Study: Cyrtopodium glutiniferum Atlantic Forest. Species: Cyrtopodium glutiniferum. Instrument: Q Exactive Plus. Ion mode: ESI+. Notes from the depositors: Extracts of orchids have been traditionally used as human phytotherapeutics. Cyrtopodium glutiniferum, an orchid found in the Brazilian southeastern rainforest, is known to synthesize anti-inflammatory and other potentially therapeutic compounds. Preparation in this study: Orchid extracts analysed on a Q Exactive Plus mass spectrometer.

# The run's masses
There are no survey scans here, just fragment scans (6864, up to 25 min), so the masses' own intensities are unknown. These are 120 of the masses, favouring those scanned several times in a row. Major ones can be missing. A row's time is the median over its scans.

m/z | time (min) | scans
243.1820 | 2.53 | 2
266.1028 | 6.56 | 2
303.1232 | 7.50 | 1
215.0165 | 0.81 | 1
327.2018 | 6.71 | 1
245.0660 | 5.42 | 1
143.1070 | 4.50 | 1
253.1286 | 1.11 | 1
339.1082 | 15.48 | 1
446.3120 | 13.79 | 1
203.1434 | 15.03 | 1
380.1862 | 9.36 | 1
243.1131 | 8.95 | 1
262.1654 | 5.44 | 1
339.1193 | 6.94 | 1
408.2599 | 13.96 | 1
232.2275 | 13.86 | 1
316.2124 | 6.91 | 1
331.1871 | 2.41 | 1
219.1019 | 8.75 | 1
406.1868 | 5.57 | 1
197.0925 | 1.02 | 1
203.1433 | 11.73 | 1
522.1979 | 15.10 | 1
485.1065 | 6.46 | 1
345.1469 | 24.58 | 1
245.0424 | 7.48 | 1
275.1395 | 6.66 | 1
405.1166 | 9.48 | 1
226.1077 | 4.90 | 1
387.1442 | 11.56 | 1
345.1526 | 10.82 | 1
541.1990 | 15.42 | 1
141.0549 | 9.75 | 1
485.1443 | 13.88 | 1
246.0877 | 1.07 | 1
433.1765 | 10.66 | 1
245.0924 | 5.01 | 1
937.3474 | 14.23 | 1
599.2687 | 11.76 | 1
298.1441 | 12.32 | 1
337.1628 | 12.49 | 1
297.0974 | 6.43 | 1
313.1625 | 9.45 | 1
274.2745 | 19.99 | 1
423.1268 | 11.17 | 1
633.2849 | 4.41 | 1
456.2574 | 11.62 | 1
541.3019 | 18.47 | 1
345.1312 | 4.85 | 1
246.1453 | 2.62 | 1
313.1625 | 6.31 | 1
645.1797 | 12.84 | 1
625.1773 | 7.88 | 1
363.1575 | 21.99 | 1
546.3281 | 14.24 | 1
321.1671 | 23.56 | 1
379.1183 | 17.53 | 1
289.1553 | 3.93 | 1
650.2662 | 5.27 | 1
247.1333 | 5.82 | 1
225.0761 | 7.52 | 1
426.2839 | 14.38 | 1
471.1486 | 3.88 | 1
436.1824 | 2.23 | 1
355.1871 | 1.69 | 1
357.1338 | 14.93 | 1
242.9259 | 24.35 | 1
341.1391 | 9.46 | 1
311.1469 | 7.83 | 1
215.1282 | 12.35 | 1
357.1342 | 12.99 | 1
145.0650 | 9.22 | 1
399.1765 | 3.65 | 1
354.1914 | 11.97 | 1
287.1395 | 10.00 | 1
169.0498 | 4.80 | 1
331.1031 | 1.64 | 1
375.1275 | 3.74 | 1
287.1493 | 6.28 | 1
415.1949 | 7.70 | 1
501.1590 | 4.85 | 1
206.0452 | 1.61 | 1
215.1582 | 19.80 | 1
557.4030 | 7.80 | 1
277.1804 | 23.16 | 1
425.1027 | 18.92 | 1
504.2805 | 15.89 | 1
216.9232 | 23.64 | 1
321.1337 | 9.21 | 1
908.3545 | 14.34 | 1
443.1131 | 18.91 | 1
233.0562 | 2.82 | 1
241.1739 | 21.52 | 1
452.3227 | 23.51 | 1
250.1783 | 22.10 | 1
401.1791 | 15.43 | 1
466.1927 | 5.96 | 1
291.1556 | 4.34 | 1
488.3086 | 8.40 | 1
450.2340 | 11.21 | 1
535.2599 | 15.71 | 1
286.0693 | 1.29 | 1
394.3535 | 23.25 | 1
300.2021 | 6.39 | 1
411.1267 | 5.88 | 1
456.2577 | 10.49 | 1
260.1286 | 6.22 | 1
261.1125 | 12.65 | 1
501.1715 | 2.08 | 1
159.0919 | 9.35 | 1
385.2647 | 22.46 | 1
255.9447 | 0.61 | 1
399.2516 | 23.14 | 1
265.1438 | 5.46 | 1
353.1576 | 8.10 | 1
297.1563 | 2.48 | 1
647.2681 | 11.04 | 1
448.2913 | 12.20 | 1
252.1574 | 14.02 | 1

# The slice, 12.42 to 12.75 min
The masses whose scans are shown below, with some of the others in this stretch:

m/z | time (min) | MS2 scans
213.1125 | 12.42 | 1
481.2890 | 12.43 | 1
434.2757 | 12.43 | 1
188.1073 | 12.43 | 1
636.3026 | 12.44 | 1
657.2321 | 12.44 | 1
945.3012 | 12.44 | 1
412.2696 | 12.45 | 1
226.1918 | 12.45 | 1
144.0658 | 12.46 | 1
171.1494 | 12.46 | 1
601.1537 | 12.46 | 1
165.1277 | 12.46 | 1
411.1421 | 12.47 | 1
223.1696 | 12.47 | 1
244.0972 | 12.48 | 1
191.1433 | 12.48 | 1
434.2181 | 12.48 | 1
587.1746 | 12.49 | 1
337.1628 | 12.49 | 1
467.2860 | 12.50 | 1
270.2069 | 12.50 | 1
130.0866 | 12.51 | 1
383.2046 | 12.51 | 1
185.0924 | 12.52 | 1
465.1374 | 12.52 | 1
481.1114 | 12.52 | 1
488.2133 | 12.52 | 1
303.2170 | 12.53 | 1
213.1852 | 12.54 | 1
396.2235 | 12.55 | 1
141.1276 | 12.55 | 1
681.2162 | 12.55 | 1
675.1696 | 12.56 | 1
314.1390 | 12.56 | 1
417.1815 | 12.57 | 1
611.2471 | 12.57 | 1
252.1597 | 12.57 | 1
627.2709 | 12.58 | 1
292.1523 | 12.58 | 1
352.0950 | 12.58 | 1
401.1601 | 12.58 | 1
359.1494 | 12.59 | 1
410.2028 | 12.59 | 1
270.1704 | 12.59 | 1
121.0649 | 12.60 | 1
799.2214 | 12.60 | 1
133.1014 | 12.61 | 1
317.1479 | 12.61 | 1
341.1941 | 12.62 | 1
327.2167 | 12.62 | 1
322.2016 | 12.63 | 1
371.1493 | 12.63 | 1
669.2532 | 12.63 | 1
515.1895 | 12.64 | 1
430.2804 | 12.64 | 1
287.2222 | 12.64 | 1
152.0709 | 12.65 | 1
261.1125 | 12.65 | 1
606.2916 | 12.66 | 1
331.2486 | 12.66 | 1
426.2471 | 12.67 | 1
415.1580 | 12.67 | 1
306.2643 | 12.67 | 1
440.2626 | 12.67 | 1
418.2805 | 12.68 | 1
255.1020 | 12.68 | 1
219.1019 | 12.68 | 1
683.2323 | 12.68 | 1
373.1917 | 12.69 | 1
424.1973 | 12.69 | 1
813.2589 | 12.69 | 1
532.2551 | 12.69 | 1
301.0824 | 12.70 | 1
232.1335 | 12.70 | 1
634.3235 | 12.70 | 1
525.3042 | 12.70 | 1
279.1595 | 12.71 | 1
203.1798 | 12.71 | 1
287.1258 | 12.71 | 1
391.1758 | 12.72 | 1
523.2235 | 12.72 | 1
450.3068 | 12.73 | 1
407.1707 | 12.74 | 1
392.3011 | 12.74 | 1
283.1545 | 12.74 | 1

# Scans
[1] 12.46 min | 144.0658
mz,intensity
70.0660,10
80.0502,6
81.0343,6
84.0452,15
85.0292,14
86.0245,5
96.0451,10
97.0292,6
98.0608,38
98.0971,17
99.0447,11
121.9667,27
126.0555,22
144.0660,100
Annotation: Assigned ions: 126.0555 C6H8NO2+, 98.0608 C5H8NO+. Composition C6H10NO3+; not identified further. Confidence 1.00.

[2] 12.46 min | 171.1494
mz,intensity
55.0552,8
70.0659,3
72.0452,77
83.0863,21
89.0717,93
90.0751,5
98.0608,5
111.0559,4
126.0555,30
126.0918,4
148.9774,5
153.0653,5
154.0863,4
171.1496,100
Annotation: Assigned ions: 89.0717 C3H9N2O+, 83.0863 C6H11+, 72.0452 C3H6NO+, 55.0552 C4H7+. Likely formula C9H18N2O ([M+H]+, ion C9H19N2O+). Confidence 0.95.
Possible structures for C9H18N2O [M+H]+ (probability):
3-Cyclohexyl-1,1-dimethylurea, CN(C)C(=O)NC1CCCCC1 0.20
not listed 0.80

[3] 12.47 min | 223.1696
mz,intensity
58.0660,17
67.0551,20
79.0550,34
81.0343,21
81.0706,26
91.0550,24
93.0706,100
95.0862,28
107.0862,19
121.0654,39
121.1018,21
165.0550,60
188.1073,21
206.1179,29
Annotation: Composition C14H23O2+; not identified further. This scan alone may not settle the call. Confidence 0.98.

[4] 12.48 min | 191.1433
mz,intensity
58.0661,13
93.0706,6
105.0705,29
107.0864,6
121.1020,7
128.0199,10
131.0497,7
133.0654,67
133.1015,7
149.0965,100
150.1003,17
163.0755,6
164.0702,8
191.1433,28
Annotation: Assigned ions: 149.0965 C10H13O+, 133.1015 C10H13+, 133.0654 C9H9O+, 121.1020 C9H13+, 107.0864 C8H11+, 105.0705 C8H9+. Composition C13H19O+; not identified further. Confidence 1.00.

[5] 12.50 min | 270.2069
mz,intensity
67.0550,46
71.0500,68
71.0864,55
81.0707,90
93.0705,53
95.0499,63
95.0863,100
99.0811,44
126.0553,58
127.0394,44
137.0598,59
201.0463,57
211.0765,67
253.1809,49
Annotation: Composition C15H28NO3+; not identified further. Confidence 1.00.

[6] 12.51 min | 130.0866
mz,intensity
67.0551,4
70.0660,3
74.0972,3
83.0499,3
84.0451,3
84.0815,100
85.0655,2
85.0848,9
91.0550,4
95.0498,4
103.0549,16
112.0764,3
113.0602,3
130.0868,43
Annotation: Likely formula C6H11NO2 ([M+H]+, ion C6H12NO2+). Confidence 0.91.

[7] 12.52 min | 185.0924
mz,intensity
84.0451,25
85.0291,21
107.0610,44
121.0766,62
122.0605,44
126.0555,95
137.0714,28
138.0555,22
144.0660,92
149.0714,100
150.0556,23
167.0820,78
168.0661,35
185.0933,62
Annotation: Assigned ions: 149.0714 C8H9N2O+, 144.0660 C6H10NO3+, 126.0555 C6H8NO2+. Composition C8H13N2O3+; not identified further. Confidence 0.99.

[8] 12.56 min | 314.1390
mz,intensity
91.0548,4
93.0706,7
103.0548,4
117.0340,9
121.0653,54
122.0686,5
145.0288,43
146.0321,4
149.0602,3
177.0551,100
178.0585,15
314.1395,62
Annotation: Neutral formula C18H19NO4 ([M+H]+); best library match feruloyltyramine, SMILES O(C)c1cc(C=CC(=O)NCCc2ccc(O)cc2)ccc1O.

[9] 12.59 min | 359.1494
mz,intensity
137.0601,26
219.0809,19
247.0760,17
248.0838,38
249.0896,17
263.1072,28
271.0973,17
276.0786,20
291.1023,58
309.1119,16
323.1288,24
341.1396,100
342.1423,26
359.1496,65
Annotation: Peaks explained: 341.1396 C20H21O5+, 323.1288 C20H19O4+, 291.1023 C19H15O3+, 271.0973 C16H15O4+, 263.1072 C18H15O2+, 137.0601 C8H9O2+. Likely formula C20H22O6 ([M+H]+, ion C20H23O6+). Confidence 0.95.

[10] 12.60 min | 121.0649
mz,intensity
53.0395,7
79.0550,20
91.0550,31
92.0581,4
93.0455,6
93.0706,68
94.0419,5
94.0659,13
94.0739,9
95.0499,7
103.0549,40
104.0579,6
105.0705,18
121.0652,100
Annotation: Peaks explained: 103.0549 C8H7+, 93.0706 C7H9+, 91.0550 C7H7+, 79.0550 C6H7+. Composition C8H9O+; not identified further. Confidence 1.00. Likely class: Benzene and substituted derivatives.

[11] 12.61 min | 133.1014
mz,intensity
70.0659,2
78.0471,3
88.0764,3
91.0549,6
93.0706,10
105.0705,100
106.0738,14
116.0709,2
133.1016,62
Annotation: Fragment formulas: 105.0705 C8H9+, 93.0706 C7H9+, 91.0549 C7H7+. Composition C10H13+; not identified further. Confidence 1.00.

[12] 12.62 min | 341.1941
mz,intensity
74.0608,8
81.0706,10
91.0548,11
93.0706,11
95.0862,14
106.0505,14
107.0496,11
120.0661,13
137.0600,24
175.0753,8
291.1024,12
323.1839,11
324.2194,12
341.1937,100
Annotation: Precursor loses H2O to 323.1839. Small ions: 120.0661 C4H10NO3+, 107.0496 C7H7O+, 106.0505 C3H8NO3+, 95.0862 C7H11+, 93.0706 C7H9+.

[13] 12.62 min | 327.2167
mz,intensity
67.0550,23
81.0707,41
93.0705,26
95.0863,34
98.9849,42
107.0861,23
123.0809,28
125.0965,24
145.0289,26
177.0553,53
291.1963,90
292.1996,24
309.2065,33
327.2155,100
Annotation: Precursor loses H2O to 309.2065, 2 H2O to 291.1963. Small ions: 125.0965 C8H13O+, 123.0809 C8H11O+, 95.0863 C7H11+, 93.0705 C7H9+, 81.0707 C6H9+.

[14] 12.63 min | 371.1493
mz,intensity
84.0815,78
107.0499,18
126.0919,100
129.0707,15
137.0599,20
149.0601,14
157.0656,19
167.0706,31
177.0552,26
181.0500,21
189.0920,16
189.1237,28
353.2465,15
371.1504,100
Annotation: Small ions: 129.0707 C10H9+, 126.0919 C7H12NO+, 107.0499 C7H7O+, 84.0815 C5H10N+. Possible markers: 84.0815 (lysine or pipecolate immonium).

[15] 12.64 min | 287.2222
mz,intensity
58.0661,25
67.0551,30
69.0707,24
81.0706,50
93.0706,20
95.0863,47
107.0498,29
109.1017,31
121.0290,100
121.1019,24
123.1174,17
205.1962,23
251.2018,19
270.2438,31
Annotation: Assigned ions: 95.0863 C7H11+, 81.0706 C6H9+. Likely formula C16H30O4 ([M+H]+, ion C16H31O4+). Confidence 0.97.

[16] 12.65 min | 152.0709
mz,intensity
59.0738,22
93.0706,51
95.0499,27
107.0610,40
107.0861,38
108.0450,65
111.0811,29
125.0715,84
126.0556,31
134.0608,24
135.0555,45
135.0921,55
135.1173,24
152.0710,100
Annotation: Assigned ions: 126.0556 C6H8NO2+, 108.0450 C6H6NO+, 95.0499 C6H7O+, 93.0706 C7H9+. Composition C8H10NO2+; not identified further.

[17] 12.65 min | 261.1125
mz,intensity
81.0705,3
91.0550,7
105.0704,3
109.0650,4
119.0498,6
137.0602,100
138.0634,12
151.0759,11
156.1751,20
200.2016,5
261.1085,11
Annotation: Assigned product ions: 151.0759 C9H11O2+, 137.0602 C8H9O2+, 119.0498 C8H7O+, 91.0550 C7H7+. Likely formula C15H16O4 ([M+H]+, ion C15H17O4+). Confidence 0.83.

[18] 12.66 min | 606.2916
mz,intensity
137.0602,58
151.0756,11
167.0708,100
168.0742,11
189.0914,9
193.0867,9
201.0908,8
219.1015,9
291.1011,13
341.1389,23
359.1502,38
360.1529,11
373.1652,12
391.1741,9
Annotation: Fragments: 167.0708 C9H11O3+, 137.0602 C8H9O2+. Likely formula C31H40O11 ([M+NH4]+, ion C31H44NO11+). Confidence 0.99.

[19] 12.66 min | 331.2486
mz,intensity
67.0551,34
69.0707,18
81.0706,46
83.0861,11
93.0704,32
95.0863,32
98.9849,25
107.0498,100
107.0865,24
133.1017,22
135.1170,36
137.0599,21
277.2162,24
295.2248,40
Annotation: Assigned product ions: 135.1170 C10H15+, 107.0498 C7H7O+, 95.0863 C7H11+, 93.0704 C7H9+, 81.0706 C6H9+, 67.0551 C5H7+. Best ion formula, uncertain: C18H35O5+. Confidence 0.88.

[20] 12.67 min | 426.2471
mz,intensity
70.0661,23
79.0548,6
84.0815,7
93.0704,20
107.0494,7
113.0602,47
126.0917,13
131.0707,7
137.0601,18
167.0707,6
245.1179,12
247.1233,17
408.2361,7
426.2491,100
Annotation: Small ions: 131.0707 C6H11O3+, 126.0917 C7H12NO+, 113.0602 C6H9O2+, 107.0494 C7H7O+, 93.0704 C7H9+.

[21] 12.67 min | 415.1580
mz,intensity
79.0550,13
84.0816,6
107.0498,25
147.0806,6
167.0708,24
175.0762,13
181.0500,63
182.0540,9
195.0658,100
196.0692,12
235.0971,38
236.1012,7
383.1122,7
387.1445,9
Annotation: Likely formula C17H28O10 ([M+Na]+, ion C17H28NaO10+). Another ion of the same compound would help confirm this. Confidence 0.75.

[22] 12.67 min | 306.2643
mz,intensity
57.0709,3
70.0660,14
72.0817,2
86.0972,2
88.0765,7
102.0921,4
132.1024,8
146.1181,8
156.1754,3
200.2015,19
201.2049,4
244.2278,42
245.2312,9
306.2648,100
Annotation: Peaks explained: 244.2278 C14H30NO2+, 200.2015 C12H26NO+. [M+H]+ of C16H35NO4; best candidate, uncertain: 2-[2-[2-(2-hydroxyethoxy)ethyl-octylamino]ethoxy]ethanol, CCCCCCCCN(CCOCCO)CCOCCO. Confidence 0.59.
Possible structures for C16H35NO4 [M+H]+ (probability):
2-[2-[2-(2-hydroxyethoxy)ethyl-octylamino]ethoxy]ethanol, CCCCCCCCN(CCOCCO)CCOCCO 0.59
not listed 0.41

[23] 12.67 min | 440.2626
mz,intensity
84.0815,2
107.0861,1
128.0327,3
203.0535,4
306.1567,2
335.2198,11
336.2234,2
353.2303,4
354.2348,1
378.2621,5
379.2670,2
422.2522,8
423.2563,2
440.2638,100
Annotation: Fragments: 203.0535 C6H12NaO6+, 128.0327 C3H7NNaO3+, 84.0815 C5H10N+. Likely formula C21H39NO7 ([M+Na]+, ion C21H39NNaO7+).

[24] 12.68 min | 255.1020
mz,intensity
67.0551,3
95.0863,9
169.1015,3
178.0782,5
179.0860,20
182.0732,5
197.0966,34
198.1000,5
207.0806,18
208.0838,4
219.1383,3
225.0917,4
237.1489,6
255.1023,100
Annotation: Assigned product ions: 225.0917 C15H13O2+, 207.0806 C15H11O+, 197.0966 C14H13O+, 179.0860 C14H11+, 169.1015 C13H13+, 67.0551 C5H7+. Likely formula C16H14O3 ([M+H]+, ion C16H15O3+). Confidence 0.82.

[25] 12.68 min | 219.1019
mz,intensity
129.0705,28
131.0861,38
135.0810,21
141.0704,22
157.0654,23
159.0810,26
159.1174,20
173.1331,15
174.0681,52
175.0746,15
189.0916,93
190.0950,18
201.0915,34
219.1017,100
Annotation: Composition C13H15O3+; not identified further. Confidence 1.00.

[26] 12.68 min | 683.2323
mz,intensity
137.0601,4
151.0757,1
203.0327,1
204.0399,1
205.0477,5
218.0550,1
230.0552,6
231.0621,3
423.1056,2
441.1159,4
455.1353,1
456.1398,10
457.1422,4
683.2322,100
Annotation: Assigned product ions: 205.0477 C9H10NaO4+, 137.0601 C8H9O2+. Likely formula C33H40O14 ([M+Na]+, ion C33H40NaO14+).

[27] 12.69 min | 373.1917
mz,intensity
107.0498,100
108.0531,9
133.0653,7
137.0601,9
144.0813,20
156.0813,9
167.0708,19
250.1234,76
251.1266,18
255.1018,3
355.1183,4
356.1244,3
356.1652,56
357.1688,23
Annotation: Ranked ion formulas (unconfirmed): C16H29N4O4S+, score 0.15. Precursor loses NH3 to 356.1652. Small ions: 156.0813 C11H10N+, 144.0813 C10H10N+, 107.0498 C7H7O+.

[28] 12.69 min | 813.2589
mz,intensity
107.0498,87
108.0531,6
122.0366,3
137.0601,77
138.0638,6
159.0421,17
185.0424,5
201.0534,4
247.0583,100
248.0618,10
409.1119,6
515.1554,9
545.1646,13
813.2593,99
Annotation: Assigned product ions: 247.0583 C11H12NaO5+, 107.0498 C7H7O+. Likely formula C38H46O18 ([M+Na]+, ion C38H46NaO18+). Confidence 0.90.

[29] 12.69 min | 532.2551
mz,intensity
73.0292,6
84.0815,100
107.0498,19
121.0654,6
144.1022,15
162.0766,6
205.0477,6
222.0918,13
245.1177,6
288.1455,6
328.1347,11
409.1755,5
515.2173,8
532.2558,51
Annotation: Small ions: 144.1022 C7H14NO2+, 121.0654 C8H9O+, 107.0498 C7H7O+, 84.0815 C5H10N+, 73.0292 C3H5O2+. Possible markers: 84.0815 (lysine or pipecolate immonium).

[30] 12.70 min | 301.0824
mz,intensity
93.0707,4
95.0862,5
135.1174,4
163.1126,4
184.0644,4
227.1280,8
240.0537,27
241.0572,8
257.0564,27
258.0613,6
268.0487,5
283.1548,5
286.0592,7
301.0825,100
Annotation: Likely formula C15H12N2O5 ([M+H]+, ion C15H13N2O5+). Confidence 0.94.
Possible structures for C15H12N2O5 [M+H]+ (probability):
COc1cc2nc3ccc(C(=O)O)cn3c(=O)c2cc1OC 0.10
not listed 0.90

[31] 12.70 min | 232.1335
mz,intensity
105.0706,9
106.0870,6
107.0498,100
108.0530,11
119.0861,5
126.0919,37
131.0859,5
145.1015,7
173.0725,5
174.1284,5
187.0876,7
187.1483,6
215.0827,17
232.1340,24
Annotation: Assigned product ions: 126.0919 C7H12NO+, 107.0498 C7H7O+. Likely formula C14H17NO2 ([M+H]+, ion C14H18NO2+). Confidence 0.82.

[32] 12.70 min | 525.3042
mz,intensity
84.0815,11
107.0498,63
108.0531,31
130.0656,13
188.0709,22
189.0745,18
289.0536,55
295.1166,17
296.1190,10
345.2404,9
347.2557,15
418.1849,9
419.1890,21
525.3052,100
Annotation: Small ions: 130.0656 C9H8N+, 107.0498 C7H7O+, 84.0815 C5H10N+. Possible markers: 130.0656 (indole methylene), 84.0815 (lysine or pipecolate immonium).

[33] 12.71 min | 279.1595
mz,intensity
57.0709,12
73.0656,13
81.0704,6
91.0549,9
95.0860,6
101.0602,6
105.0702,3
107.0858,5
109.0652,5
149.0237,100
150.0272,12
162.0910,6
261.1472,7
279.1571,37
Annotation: Likely formula C16H22O4 ([M+H]+, ion C16H23O4+). Confidence 0.85.
Possible structures for C16H22O4 [M+H]+ (probability):
Dibutyl phthalate, CCCCOC(=O)c1ccccc1C(=O)OCCCC 0.16
Diisobutyl phthalate, CC(C)COC(=O)c1ccccc1C(=O)OCC(C)C 0.11
Butyl isobutyl phthalate, CCCCOC(=O)c1ccccc1C(=O)OCC(C)C 0.03
not listed 0.70

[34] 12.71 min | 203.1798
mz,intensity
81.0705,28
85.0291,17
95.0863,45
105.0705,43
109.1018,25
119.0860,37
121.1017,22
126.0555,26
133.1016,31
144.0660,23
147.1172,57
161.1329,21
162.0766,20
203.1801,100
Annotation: Assigned ions: 147.1172 C11H15+, 119.0860 C9H11+, 105.0705 C8H9+, 95.0863 C7H11+. Composition C15H23+; not identified further. Confidence 1.00.

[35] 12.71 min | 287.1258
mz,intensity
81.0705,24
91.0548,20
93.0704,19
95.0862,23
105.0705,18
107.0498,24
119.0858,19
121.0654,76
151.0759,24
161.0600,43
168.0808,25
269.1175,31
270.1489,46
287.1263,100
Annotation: Peaks explained: 161.0600 C10H9O2+, 151.0759 C9H11O2+, 121.0654 C8H9O+. Likely formula C15H20O4 ([M+Na]+, ion C15H20NaO4+). Confidence 0.87.

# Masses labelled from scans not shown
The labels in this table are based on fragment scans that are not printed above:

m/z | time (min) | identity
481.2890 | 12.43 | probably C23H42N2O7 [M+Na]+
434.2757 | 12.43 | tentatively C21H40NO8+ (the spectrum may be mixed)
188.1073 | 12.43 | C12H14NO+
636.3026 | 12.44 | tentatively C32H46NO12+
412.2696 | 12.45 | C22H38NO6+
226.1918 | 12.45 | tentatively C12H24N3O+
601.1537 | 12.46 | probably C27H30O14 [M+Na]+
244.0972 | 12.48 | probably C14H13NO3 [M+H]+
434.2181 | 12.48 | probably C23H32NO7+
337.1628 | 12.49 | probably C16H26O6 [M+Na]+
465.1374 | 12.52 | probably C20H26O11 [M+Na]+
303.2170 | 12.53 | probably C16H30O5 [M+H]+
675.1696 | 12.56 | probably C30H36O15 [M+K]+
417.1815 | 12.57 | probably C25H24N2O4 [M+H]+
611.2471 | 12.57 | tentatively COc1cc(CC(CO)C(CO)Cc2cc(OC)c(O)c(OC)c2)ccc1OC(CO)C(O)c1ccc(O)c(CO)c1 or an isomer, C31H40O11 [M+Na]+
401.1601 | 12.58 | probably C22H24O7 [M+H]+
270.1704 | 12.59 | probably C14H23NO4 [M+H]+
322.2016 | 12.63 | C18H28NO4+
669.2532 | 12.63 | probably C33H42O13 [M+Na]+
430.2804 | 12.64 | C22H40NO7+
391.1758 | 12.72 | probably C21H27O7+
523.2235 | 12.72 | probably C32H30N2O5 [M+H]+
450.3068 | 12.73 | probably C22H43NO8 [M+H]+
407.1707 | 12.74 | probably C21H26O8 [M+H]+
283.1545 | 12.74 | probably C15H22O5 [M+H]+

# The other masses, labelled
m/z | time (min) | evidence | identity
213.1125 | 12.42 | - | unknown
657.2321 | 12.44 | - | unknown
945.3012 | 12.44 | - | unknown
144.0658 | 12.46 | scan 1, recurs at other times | C6H10NO3+ (perhaps background, or a peak's tail)
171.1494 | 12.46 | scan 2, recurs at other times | probably C9H18N2O [M+H]+ (perhaps background, or a peak's tail)
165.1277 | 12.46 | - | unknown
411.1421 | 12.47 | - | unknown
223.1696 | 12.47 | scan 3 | probably C14H23O2+
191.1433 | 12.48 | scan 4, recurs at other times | C13H19O+ (perhaps background, or a peak's tail)
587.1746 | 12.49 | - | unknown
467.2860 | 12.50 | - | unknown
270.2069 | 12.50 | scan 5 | C15H28NO3+
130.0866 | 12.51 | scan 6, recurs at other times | probably C6H11NO2 [M+H]+ (perhaps background, or a peak's tail)
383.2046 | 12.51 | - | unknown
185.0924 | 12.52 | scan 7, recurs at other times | C8H13N2O3+ (perhaps background, or a peak's tail)
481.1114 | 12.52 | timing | probably [M+K]+ of the molecule that gives 465.1374 (C20H26O11)
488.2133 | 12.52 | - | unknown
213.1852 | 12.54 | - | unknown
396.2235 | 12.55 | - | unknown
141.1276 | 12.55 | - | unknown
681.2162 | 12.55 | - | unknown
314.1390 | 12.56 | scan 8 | putatively feruloyltyramine, C18H19NO4 [M+H]+
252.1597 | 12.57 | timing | probably [M+H-H2O]+ of the molecule that gives 270.1704 (C14H23NO4)
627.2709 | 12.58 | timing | probably [2M+H]+ of the molecule that gives 314.1390 (putatively feruloyltyramine)
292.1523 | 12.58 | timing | probably [M+Na]+ of the molecule that gives 270.1704 (C14H23NO4)
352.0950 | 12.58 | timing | probably [M+K]+ of the molecule that gives 314.1390 (putatively feruloyltyramine)
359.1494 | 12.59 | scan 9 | probably C20H22O6 [M+H]+
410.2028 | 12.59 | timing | probably [M+NH4]+ of the molecule that gives 415.1580 (C17H28O10)
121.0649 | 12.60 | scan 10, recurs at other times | C8H9O+ (perhaps background, or a peak's tail)
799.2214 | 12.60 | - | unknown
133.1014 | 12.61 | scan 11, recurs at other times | C10H13+ (perhaps background, or a peak's tail)
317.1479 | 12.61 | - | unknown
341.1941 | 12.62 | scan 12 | unknown
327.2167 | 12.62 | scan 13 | unknown
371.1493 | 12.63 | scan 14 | unknown
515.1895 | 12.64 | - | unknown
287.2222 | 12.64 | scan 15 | probably C16H30O4 [M+H]+
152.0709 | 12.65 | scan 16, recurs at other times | probably C8H10NO2+ (perhaps background, or a peak's tail)
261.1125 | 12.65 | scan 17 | probably C15H16O4 [M+H]+
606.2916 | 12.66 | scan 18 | probably C31H40O11 [M+NH4]+
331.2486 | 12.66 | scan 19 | tentatively C18H35O5+
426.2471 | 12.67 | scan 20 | unknown
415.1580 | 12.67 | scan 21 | probably C17H28O10 [M+Na]+
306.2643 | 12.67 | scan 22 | tentatively 2-[2-[2-(2-hydroxyethoxy)ethyl-octylamino]ethoxy]ethanol, C16H35NO4 [M+H]+, usually a lab contaminant
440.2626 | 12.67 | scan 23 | probably C21H39NO7 [M+Na]+
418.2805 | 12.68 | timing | probably [M+H]+ of the molecule that gives 440.2626 (C21H39NO7)
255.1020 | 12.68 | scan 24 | probably C16H14O3 [M+H]+
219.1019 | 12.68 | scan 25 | C13H15O3+
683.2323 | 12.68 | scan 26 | probably C33H40O14 [M+Na]+
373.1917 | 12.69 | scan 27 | unknown
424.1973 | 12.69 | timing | probably [M+NH4]+ of the molecule that gives 407.1707 (C21H26O8)
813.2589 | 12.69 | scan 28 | probably C38H46O18 [M+Na]+
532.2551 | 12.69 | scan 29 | unknown
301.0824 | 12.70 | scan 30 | probably C15H12N2O5 [M+H]+
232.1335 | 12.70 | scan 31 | probably C14H17NO2 [M+H]+
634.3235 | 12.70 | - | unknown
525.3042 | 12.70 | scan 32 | unknown
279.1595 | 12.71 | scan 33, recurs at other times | probably C16H22O4 [M+H]+ (perhaps background, or a peak's tail)
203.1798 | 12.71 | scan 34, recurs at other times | C15H23+ (perhaps background, or a peak's tail)
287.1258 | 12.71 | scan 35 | probably C15H20O4 [M+Na]+
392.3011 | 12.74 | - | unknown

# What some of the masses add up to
- At 12.52 min, 2 masses probably come from one molecule, C20H26O11: 465.1374 [M+Na]+ and 481.1114 [M+K]+.
- At 12.56 min, 3 masses probably come from one molecule, putatively feruloyltyramine (C18H19NO4): 314.1390 [M+H]+, 352.0950 [M+K]+ and 627.2709 [2M+H]+.
- At 12.59 min, 3 masses probably come from one molecule, C14H23NO4: 270.1704 [M+H]+, 292.1523 [M+Na]+ and 252.1597 [M+H-H2O]+.
- At 12.67 min, 2 masses probably come from one molecule, C17H28O10: 415.1580 [M+Na]+ and 410.2028 [M+NH4]+.
- At 12.67 min, 2 masses probably come from one molecule, C21H39NO7: 440.2626 [M+Na]+ and 418.2805 [M+H]+.
- At 12.74 min, 2 masses probably come from one molecule, C21H26O8: 407.1707 [M+H]+ and 424.1973 [M+NH4]+.